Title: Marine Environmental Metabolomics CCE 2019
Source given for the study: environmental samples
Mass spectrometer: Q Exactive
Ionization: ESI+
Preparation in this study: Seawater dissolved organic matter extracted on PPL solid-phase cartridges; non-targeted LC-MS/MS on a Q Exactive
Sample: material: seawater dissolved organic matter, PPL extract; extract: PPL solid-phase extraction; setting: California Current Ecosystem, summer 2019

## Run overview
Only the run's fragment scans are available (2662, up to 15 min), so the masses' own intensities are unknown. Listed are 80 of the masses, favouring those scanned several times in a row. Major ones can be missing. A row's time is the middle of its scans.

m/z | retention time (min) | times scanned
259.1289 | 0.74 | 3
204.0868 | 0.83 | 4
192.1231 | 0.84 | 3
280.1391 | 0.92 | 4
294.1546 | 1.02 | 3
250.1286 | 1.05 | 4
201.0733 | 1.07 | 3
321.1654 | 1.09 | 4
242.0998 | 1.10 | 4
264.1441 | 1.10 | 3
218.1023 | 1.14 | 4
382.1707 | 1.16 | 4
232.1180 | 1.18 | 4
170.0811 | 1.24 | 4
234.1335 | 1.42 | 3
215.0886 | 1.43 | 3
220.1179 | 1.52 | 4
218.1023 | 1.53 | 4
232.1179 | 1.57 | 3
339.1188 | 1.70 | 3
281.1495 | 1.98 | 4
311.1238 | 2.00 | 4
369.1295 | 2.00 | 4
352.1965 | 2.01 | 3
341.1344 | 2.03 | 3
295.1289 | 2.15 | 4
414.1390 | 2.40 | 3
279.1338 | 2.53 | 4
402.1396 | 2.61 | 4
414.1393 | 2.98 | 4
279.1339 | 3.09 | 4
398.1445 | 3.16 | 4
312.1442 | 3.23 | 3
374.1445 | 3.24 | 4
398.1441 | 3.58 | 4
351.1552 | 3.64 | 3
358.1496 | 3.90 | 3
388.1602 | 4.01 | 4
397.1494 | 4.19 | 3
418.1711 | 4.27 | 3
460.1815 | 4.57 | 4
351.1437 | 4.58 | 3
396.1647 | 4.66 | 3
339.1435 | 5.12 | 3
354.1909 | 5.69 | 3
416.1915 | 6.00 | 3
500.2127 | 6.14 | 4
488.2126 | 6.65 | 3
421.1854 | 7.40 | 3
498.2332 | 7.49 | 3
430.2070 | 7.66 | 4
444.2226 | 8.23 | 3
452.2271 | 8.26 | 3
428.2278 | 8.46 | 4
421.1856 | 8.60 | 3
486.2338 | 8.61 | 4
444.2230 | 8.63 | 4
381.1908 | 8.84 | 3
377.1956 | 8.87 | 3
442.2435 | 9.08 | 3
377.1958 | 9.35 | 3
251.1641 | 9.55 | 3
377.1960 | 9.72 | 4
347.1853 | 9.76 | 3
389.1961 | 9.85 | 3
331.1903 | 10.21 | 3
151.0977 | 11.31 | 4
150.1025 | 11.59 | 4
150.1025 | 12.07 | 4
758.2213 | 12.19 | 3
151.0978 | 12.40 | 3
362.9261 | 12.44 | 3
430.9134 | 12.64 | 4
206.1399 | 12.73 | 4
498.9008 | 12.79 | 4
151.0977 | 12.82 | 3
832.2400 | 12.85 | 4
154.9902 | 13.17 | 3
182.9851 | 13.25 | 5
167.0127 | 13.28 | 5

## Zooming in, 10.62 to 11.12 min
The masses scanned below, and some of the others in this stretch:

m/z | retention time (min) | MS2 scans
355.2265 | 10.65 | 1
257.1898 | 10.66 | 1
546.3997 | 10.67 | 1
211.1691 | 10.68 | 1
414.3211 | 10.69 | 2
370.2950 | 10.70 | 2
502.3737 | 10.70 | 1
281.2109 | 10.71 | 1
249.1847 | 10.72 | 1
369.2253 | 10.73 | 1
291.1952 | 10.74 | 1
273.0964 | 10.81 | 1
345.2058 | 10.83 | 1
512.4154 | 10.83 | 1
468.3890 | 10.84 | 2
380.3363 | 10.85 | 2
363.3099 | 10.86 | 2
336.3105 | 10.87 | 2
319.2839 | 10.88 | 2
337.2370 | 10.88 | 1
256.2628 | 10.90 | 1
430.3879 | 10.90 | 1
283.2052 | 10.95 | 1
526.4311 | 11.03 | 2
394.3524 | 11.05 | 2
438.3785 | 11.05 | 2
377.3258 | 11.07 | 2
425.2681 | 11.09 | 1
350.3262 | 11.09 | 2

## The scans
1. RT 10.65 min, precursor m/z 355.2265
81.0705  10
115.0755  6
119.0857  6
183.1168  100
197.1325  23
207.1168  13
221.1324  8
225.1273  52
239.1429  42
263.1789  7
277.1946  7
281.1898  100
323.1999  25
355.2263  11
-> Fragment formulas: 281.1898 C20H25O+, 239.1429 C17H19O+, 225.1273 C16H17O+, 183.1168 C14H15+. Ion formula C23H31O3+; adduct and structure open.

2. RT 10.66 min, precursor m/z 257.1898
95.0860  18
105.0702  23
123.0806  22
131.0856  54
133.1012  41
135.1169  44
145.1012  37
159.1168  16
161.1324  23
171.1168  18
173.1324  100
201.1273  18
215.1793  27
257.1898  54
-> Fragment formulas: 173.1324 C13H17+, 135.1169 C10H15+, 131.0856 C10H11+. Ion formula C18H25O+; adduct and structure open.

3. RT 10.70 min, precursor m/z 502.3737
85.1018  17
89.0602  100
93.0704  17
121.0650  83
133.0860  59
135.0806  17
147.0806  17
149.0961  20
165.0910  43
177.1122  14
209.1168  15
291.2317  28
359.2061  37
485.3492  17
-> Fragments: 359.2061 C18H31O7+, 165.0910 C10H13O2+, 149.0961 C10H13O+, 121.0650 C8H9O+. Ion formula C27H52NO7+; adduct and structure open. Class: Benzene and substituted derivatives.

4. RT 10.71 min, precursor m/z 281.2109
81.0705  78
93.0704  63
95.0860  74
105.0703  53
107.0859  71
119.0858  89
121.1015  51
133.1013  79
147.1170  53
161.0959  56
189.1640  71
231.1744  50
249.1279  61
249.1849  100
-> Fragments: 249.1849 C16H25O2+, 119.0858 C9H11+. Ion formula C17H29O3+; adduct and structure open.

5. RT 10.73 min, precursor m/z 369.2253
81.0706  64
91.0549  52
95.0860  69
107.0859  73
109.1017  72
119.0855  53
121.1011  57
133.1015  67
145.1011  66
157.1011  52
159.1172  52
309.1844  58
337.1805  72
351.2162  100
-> Losses from the precursor: H2O to 351.2162. Ion formula C23H30NO3+; adduct and structure open. The selected precursor is its M+1 isotope peak.

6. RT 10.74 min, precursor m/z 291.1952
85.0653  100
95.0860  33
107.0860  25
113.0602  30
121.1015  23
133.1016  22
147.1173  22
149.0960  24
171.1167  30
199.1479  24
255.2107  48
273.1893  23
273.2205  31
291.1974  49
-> Peaks explained: 171.1167 C13H15+, 113.0602 C6H9O2+, 95.0860 C7H11+, 85.0653 C5H9O+. Ion formula C18H27O3+; adduct and structure open.

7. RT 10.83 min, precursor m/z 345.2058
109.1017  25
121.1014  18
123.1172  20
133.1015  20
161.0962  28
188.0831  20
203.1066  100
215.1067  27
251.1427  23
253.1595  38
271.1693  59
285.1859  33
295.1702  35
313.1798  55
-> Fragments: 313.1798 C20H25O3+, 271.1693 C18H23O2+, 203.1066 C13H15O2+. Ion formula C21H29O4+; adduct and structure open.

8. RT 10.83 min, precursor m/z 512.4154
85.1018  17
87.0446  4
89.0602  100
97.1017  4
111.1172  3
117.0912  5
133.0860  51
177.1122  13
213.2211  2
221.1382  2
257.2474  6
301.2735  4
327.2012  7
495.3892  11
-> Assigned product ions: 495.3892 C26H55O8+, 327.2012 C14H31O8+, 177.1122 C8H17O4+, 133.0860 C6H13O3+, 89.0602 C4H9O2+, 85.1018 C6H13+. Level 3: related to the [M+NH4]+ ion of Polidocanol, CCCCCCCCCCCCOCCOCCOCCOCCOCCOCCOCCOCCOCCO, with -C4H8O2 (-88.0524 Da). That gives C26H54O8 ([M+NH4]+). The formula is firmer than the structure.

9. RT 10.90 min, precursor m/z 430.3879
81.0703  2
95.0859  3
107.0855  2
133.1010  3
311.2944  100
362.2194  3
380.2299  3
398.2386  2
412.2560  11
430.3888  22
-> Ion formula C25H52NO4+; adduct and structure open.

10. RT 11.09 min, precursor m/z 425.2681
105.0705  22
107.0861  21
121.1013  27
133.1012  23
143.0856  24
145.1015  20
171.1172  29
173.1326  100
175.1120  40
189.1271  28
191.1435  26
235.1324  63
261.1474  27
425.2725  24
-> Fragments: 235.1324 C14H19O3+, 175.1120 C12H15O+, 173.1326 C13H17+. Ion formula C27H37O4+; adduct and structure open.

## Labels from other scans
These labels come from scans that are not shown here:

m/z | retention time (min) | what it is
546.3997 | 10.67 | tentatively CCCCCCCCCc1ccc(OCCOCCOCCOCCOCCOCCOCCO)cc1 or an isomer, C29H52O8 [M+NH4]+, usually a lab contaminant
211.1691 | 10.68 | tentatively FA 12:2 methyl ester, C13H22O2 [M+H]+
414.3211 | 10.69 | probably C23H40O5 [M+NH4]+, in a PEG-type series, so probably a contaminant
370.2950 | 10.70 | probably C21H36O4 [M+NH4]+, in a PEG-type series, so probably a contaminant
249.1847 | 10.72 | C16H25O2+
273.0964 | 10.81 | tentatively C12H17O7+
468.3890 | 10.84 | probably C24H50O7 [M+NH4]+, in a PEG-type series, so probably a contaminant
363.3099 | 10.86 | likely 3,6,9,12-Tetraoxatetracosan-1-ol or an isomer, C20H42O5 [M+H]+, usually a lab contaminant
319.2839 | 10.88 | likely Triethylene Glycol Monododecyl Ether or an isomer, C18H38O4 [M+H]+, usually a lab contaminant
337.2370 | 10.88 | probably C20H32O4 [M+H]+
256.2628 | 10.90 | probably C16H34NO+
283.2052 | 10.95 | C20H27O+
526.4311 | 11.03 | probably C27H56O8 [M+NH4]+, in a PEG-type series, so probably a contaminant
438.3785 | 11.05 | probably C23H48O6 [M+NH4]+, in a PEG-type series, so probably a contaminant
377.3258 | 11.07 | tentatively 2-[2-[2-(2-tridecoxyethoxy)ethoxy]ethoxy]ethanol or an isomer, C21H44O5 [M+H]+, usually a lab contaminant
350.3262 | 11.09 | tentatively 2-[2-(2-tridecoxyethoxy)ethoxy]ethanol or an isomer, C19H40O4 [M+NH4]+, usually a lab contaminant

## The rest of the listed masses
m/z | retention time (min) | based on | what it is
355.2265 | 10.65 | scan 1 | C23H31O3+
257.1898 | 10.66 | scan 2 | C18H25O+
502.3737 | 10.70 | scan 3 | C27H52NO7+, in a PEG-type series, so probably a contaminant
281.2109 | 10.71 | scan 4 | C17H29O3+
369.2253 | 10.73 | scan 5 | perhaps an isotope peak of C23H30NO3+
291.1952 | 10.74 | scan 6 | C18H27O3+
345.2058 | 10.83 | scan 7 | C21H29O4+
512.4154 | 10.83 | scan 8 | probably C26H54O8 [M+NH4]+, in a PEG-type series, so probably a contaminant
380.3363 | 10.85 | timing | probably [M+NH4]+ of the molecule that gives 363.3099 (likely 3,6,9,12-Tetraoxatetracosan-1-ol or an isomer), usually a lab contaminant
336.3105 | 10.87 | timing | probably [M+NH4]+ of the molecule that gives 319.2839 (likely Triethylene Glycol Monododecyl Ether or an isomer), usually a lab contaminant
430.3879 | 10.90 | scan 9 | C25H52NO4+
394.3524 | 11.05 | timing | probably [M+NH4]+ of the molecule that gives 377.3258 (C21H44O5), usually a lab contaminant
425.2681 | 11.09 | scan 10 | C27H37O4+

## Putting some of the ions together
- At 10.86 min, 2 masses probably come from one molecule, likely 3,6,9,12-Tetraoxatetracosan-1-ol or an isomer (C20H42O5), usually a lab contaminant: 363.3099 [M+H]+ and 380.3363 [M+NH4]+.
- At 10.88 min, 2 masses probably come from one molecule, likely Triethylene Glycol Monododecyl Ether or an isomer (C18H38O4), usually a lab contaminant: 319.2839 [M+H]+ and 336.3105 [M+NH4]+.
- At 11.07 min, 2 masses probably come from one molecule, tentatively 2-[2-[2-(2-tridecoxyethoxy)ethoxy]ethoxy]ethanol or an isomer (C21H44O5), usually a lab contaminant: 377.3258 [M+H]+ and 394.3524 [M+NH4]+.